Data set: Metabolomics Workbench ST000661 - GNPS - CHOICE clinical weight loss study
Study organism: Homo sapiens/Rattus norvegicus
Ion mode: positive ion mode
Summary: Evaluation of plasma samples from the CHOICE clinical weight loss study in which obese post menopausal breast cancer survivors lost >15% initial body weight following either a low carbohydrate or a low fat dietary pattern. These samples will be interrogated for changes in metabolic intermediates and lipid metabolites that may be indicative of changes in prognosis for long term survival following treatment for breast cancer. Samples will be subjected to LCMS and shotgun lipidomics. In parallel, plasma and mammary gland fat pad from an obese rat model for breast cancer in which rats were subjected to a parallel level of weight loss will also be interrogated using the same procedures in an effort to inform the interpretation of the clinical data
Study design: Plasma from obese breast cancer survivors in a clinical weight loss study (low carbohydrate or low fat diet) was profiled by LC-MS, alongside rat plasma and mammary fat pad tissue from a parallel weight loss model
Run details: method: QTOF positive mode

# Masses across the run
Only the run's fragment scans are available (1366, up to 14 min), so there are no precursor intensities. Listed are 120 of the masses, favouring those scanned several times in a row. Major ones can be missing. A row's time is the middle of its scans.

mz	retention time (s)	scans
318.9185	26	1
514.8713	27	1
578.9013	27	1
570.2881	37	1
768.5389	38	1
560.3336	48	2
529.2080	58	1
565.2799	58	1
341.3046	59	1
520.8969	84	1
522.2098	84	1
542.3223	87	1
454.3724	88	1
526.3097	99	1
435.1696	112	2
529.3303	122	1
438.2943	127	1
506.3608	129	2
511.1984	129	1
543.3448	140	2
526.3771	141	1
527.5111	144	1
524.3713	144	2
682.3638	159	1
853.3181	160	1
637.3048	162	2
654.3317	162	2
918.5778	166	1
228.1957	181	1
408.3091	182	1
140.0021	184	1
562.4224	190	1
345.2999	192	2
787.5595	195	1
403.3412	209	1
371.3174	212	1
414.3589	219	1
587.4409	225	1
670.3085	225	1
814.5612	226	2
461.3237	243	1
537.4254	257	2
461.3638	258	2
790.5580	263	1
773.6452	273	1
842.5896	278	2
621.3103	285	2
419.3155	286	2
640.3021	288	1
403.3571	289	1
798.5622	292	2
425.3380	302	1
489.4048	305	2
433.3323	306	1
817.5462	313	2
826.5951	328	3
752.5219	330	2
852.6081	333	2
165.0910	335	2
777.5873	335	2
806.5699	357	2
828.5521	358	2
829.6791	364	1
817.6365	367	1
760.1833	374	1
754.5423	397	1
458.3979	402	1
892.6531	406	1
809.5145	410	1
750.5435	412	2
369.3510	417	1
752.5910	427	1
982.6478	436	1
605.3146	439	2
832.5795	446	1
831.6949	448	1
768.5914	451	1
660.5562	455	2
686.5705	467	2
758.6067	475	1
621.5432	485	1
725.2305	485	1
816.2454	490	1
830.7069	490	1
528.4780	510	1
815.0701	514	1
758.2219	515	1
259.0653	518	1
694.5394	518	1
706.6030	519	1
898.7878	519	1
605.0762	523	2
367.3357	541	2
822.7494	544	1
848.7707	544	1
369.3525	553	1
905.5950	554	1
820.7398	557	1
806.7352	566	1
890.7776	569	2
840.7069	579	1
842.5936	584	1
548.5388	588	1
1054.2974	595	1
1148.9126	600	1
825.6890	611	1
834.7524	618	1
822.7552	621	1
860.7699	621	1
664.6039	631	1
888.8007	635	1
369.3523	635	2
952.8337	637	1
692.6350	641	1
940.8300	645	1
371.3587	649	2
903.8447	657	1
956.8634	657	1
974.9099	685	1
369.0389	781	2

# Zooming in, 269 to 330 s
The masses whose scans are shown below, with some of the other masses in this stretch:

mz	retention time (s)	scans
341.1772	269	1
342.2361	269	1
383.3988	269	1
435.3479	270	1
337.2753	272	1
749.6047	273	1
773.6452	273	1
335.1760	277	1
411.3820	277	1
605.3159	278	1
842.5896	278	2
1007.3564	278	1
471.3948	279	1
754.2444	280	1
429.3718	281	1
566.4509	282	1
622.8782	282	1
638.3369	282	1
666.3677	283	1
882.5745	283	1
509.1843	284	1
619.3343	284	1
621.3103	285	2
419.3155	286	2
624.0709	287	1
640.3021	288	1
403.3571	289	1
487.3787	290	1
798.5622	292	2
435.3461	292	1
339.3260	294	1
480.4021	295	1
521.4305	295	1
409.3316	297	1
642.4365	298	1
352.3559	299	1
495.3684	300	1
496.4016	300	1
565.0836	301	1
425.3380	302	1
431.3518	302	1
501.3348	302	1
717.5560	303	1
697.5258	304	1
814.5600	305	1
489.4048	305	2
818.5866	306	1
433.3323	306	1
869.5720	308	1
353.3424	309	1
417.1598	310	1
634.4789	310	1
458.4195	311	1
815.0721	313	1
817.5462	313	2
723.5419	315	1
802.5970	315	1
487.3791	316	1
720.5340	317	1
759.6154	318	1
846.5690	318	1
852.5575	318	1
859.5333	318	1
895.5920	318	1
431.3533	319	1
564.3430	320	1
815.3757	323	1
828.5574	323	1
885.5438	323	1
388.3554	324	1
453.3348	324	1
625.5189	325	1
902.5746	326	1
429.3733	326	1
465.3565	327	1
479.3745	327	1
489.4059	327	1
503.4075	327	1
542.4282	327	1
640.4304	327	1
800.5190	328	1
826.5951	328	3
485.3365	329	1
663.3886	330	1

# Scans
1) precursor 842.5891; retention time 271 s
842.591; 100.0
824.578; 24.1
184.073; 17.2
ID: Tentatively the lipid PC O-38:5;O3 (C46H84NO10P, [M+H]+).
Peaks: 842.591 precursor; 824.578 C46H83NO9P+ (H2O lost); 184.073 C5H15NO4P+

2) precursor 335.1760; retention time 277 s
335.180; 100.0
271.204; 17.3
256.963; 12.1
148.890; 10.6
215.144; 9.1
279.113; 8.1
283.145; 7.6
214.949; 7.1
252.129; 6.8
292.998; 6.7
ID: Losses from the precursor: C4H8 to 279.113.

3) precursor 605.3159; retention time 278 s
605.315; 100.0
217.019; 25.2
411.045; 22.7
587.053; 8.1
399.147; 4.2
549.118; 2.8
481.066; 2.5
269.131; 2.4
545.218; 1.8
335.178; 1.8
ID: [M+H]+ of C33H50O6P2; best candidate, uncertain: Bis (2,4-di-tert-butylphenyl) pentaerythritol diphosphite, CC(C)(C)c1ccc(OP2OCC3(CO2)COP(Oc2ccc(C(C)(C)C)cc2C(C)(C)C)OC3)c(C(C)(C)C)c1.

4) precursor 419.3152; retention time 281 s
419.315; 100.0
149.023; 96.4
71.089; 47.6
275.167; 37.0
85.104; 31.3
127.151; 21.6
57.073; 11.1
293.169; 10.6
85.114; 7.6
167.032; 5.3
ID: Composition C26H43O4+; not identified further. This scan alone may not settle the call.

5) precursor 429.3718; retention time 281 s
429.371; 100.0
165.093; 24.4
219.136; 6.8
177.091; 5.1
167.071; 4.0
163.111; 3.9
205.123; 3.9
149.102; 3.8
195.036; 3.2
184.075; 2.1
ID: Best ion formula, uncertain: C29H49O2+.

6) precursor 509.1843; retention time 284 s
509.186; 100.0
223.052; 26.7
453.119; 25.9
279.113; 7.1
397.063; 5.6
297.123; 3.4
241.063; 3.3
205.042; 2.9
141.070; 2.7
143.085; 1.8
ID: Likely metal adduct ion.

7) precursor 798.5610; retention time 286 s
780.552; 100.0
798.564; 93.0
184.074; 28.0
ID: Probably PC 36:4;O, C44H80NO9P, as [M+H]+. This scan alone may not settle the call.
Peaks: 798.564 precursor; 780.552 C44H79NO8P+ (H2O lost); 184.074 C5H15NO4P+

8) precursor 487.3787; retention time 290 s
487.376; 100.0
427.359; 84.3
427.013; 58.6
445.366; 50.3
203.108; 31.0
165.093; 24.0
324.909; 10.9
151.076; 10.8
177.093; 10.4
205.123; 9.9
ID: Best ion formula, uncertain: C31H51O4+.
Peaks: 487.376 precursor; 445.366 C29H49O3+ (C2H2O lost); 427.359 C29H47O2+ (C2H4O2 lost); 205.123 C13H17O2+; 203.108 C13H15O2+; 151.076 C9H11O2+

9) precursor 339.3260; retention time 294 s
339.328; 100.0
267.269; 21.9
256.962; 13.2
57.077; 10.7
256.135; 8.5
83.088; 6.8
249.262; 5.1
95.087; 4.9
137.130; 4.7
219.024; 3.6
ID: Composition C22H43O2+; not identified further.

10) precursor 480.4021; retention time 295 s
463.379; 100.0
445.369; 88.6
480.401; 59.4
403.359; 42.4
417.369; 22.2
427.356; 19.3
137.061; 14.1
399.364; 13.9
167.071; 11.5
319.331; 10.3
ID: Losses from the precursor: NH3 to 463.379. Candidate ion formulas, none certain: C29H54NO4+, score 0.61; C27H55NNaO4+, score 0.09. If C29H54NO4+: fragments: 463.379 C29H51O4+, 445.369 C29H49O3+, 427.356 C29H47O2+, 403.359 C27H47O2+, 399.364 C28H47O+, 167.071 C9H11O3+.

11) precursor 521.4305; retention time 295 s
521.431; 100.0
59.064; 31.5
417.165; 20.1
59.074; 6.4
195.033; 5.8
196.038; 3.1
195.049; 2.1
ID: Composition C31H57N2O4+; not identified further. This ion alone may not settle the call.

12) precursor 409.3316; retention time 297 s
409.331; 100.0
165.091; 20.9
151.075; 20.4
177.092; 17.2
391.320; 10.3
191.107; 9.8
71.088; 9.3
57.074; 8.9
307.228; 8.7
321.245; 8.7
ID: Best ion formula, uncertain: C25H45O4+. This scan alone may not settle the call.
Peaks: 409.331 precursor; 391.320 C25H43O3+ (H2O lost); 321.245 C20H33O3+ (C5H12O lost); 307.228 C19H31O3+ (C6H14O lost); 191.107 C12H15O2+; 177.092 C11H13O2+; 165.091 C10H13O2+; 151.075 C9H11O2+

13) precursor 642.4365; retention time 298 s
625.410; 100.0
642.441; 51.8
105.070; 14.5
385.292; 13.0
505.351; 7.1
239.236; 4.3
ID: Best ion formula, uncertain: C38H60NO7+.
Peaks: 642.441 precursor; 625.410 C38H57O7+ (NH3 lost); 505.351 C30H49O6+ (C8H11NO lost); 105.070 C8H9+
Candidates for C38H56O7 [M+NH4]+, with the chance of each: 10% CCCCCCCCCCCCCCCC(=O)OCC(O)C1OC(c2ccc(C)cc2)OC2COC(c3ccc(C)cc3)OC21 (in silico); 90% something else

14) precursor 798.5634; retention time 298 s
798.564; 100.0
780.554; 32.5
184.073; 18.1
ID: Probably PC 36:4;O, C44H80NO9P, as [M+H]+.
Peaks: 798.564 precursor; 780.554 C44H79NO8P+ (H2O lost)

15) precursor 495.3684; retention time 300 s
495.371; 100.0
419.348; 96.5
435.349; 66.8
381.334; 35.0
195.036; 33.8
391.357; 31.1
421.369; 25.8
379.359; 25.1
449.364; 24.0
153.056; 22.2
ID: Best ion formula, uncertain: C29H51O6+.

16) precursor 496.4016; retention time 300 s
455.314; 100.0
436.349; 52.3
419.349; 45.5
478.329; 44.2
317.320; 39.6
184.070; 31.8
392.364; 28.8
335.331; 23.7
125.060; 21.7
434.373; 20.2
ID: Unassigned.

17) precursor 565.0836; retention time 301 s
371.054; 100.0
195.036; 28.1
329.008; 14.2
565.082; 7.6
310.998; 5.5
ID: Candidate ion formulas, none certain: C16H27N2O16P2+, score 0.22.

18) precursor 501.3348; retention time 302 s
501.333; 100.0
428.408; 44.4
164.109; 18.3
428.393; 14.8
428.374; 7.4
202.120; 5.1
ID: Best ion formula, uncertain: C29H50KO4+. This ion alone may not settle the call.

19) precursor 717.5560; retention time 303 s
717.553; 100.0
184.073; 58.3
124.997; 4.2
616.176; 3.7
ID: C39H78N2O7P+; most likely C39H77N2O7P as [M+H]+. No structure assigned.
Peaks: 717.553 precursor; 184.073 C5H15NO4P+

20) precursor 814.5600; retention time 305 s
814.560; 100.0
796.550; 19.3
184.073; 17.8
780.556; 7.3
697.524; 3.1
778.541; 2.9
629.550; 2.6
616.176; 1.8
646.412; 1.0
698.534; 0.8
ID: Best ion formula, uncertain: C44H81NO10P+. Likely class: Glycerophospholipids.
Peaks: 814.560 precursor; 796.550 C44H79NO9P+ (H2O lost); 778.541 C44H77NO8P+ (2 H2O lost); 646.412 C33H61NO9P+ (C11H20O lost); 629.550 C41H73O4+ (C3H8NO6P lost); 184.073 C5H15NO4P+

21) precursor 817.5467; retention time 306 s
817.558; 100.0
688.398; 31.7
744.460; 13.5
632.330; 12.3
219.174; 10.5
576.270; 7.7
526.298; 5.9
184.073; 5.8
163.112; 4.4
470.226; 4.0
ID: Best ion formula, uncertain: C46H78N2O8P+. This ion alone may not settle the call.
Peaks: 817.558 precursor; 744.460 C42H67NO8P+ (C4H11N lost); 688.398 C38H59NO8P+ (C8H19N lost); 576.270 C30H43NO8P+; 526.298 C30H43N2O4P+•; 219.174 C15H23O+; 184.073 C5H15NO4P+; 163.112 C11H15O+

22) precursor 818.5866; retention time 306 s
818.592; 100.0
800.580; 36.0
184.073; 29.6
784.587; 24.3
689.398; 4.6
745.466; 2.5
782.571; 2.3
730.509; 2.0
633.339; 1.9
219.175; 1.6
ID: Tentatively the lipid PC 36:2;O2 (C44H84NO10P, [M+H]+).
Peaks: 818.592 precursor; 800.580 C44H83NO9P+ (H2O lost); 782.571 C44H81NO8P+ (2 H2O lost); 219.175 C15H23O+; 184.073 C5H15NO4P+

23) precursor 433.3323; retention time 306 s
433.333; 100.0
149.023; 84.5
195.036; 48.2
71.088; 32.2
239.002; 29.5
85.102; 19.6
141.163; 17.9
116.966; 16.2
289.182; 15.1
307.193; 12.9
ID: Composition C27H45O4+; not identified further. This scan alone may not settle the call.

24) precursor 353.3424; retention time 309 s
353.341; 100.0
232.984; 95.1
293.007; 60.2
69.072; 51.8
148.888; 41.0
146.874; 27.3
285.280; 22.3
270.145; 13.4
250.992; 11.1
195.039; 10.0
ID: Losses from the precursor: C5H8 to 285.280.

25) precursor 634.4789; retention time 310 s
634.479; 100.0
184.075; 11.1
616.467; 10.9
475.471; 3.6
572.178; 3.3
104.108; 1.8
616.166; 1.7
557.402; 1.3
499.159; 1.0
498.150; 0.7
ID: Lipid LPC 26:1 (C34H68NO7P, [M+H]+); chains and positions are not fixed.

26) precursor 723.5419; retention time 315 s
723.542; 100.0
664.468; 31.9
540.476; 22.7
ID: Tentatively the lipid SM 34:2;O2 (C39H77N2O6P, [M+Na]+).
Peaks: 723.542 precursor; 664.468 C36H68NNaO6P+ (C3H9N lost)

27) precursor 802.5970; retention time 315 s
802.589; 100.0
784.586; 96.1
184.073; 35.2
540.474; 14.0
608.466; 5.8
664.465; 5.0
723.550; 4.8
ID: Probably PC 36:2;O, C44H84NO9P, as [M+H]+. This scan alone may not settle the call.
Peaks: 802.589 precursor; 784.586 C44H83NO8P+ (H2O lost); 608.466 C32H67NO7P+ (C12H18O2 lost); 184.073 C5H15NO4P+

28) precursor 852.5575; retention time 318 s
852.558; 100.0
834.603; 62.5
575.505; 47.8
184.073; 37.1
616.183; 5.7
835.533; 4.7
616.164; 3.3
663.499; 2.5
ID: Best ion formula, uncertain: C43H83NO13P+. This ion alone may not settle the call.
Peaks: 852.558 precursor; 835.533 C43H80O13P+ (NH3 lost); 663.499 C36H72O8P+ (C7H11NO5 lost); 575.505 C37H67O4+; 184.073 C5H15NO4P+

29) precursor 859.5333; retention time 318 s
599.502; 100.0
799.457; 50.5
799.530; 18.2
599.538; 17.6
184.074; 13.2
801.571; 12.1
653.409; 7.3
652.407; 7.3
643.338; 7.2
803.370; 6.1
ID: C45H80O13P+; most likely C45H79O13P as [M+H]+. No structure assigned. Likely class: Glycerophospholipids.
Peaks: 599.538 C40H71O3+; 599.502 C39H67O4+

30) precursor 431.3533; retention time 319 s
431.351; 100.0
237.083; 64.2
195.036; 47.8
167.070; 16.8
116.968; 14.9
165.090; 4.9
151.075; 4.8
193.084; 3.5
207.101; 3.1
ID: Best ion formula, uncertain: C28H47O3+. This scan alone may not settle the call. Much of the strong signal is not assigned to this ion.

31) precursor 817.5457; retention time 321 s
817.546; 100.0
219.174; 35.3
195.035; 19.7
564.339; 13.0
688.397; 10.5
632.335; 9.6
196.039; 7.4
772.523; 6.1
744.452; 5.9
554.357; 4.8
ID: Best ion formula, uncertain: C48H73N4O7+. Likely class: Benzene and substituted derivatives. This scan alone may not settle the call.
Peaks: 817.546 precursor; 688.397 C40H54N3O7+ (C8H19N lost); 632.335 C36H46N3O7+ (C12H27N lost); 554.357 C32H48N3O5+; 219.174 C15H23O+

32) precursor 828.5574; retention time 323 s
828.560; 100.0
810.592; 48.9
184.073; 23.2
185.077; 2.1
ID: Best ion formula, uncertain: C48H79NO8P+.

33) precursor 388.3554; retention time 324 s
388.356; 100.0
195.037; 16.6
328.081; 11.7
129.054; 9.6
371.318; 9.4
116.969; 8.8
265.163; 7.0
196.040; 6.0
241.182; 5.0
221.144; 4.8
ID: Best ion formula, uncertain: C24H47NNaO+. This ion alone may not settle the call.

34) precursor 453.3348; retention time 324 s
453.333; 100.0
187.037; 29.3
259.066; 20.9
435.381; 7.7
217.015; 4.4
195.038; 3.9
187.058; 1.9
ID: Composition C28H46NaO3+; not identified further. This ion alone may not settle the call.

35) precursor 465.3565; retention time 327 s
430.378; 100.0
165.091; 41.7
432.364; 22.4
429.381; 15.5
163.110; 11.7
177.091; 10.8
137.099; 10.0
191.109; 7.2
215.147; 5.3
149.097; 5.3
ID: Losses from the precursor: HCl to 429.381. By mass alone: 149.097 C10H13O+.

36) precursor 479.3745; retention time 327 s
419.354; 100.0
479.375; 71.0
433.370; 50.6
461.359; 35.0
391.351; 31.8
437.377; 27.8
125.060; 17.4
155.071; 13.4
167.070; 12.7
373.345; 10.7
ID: C29H51O5+; most likely C29H50O5 as [M+H]+. No structure assigned.
Peaks: 479.375 precursor; 433.370 C28H49O3+ (CH2O2 lost); 419.354 C27H47O3+ (C2H4O2 lost); 373.345 C26H45O+ (C3H6O4 lost); 167.070 C9H11O3+; 155.071 C8H11O3+; 125.060 C7H9O2+

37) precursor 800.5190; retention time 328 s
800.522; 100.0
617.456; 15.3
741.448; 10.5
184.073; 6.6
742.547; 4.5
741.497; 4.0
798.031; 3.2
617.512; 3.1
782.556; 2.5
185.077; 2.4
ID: Best ion formula, uncertain: C44H76NNaO8P+. Likely class: Glycerophospholipids.
Peaks: 800.522 precursor; 741.448 C41H67NaO8P+ (C3H9N lost)

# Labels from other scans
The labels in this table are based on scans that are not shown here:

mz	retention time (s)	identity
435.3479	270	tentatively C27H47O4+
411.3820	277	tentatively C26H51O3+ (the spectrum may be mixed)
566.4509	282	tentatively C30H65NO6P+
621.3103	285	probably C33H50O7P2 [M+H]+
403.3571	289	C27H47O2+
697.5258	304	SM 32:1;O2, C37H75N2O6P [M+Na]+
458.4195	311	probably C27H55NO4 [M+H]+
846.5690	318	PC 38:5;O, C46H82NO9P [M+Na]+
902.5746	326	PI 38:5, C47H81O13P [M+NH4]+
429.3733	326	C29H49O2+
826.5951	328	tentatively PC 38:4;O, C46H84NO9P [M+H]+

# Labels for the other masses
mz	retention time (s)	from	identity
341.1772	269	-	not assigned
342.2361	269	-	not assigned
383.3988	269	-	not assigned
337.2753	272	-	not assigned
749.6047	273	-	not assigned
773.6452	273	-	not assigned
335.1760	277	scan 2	not assigned
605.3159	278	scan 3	tentatively Bis (2,4-di-tert-butylphenyl) pentaerythritol diphosphite, C33H50O6P2 [M+H]+, usually a lab contaminant
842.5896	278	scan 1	tentatively PC O-38:5;O3, C46H84NO10P [M+H]+
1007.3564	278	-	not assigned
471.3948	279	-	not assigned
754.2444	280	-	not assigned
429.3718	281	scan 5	tentatively C29H49O2+
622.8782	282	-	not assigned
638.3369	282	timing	probably [M+NH4]+ of the molecule that gives 621.3103 (C33H50O7P2)
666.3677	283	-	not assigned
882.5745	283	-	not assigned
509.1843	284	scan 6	probably a metal adduct ion
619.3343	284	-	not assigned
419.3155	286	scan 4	probably C26H43O4+
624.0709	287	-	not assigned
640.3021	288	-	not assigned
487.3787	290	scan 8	tentatively C31H51O4+
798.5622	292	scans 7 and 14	likely PC 36:4;O, C44H80NO9P [M+H]+
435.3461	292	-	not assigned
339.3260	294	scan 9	probably C22H43O2+
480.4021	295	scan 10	not assigned
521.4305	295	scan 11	probably C31H57N2O4+
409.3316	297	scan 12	tentatively C25H45O4+
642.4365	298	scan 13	tentatively C38H60NO7+
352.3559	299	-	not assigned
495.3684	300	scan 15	tentatively C29H51O6+
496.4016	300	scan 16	not assigned
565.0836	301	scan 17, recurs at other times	not assigned (perhaps background, or a peak's tail)
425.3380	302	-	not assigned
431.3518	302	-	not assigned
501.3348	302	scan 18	tentatively C29H50KO4+
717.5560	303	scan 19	probably C39H77N2O7P [M+H]+
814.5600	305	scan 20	tentatively C44H81NO10P+
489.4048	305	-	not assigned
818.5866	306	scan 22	tentatively PC 36:2;O2, C44H84NO10P [M+H]+
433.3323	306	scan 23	probably C27H45O4+
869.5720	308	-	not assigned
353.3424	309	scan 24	not assigned
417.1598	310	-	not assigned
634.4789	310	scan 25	likely LPC 26:1, C34H68NO7P [M+H]+
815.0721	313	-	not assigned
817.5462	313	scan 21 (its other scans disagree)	tentatively C46H78N2O8P+
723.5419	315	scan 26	tentatively SM 34:2;O2, C39H77N2O6P [M+Na]+
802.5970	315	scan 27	likely PC 36:2;O, C44H84NO9P [M+H]+
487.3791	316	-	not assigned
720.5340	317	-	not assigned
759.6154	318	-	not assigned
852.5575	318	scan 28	tentatively C43H83NO13P+
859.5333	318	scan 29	probably C45H79O13P [M+H]+
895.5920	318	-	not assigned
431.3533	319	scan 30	tentatively C28H47O3+ (the spectrum may be mixed)
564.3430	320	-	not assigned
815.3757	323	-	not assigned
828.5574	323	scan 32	tentatively C48H79NO8P+
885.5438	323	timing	probably [M+H]+ of the molecule that gives 902.5746 (PI 38:5)
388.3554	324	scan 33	tentatively C24H47NNaO+
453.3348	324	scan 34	probably C28H46NaO3+
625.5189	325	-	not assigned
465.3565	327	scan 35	not assigned
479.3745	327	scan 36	probably C29H50O5 [M+H]+
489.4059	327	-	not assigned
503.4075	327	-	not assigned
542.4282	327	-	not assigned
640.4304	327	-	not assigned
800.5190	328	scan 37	tentatively C44H76NNaO8P+
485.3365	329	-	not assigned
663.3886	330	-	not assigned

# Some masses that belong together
- At 285 s, 2 masses probably come from one molecule, C33H50O7P2: 621.3103 [M+H]+ and 638.3369 [M+NH4]+.
- At 326 s, 2 masses probably come from one molecule, PI 38:5 (C47H81O13P): 902.5746 [M+NH4]+ and 885.5438 [M+H]+.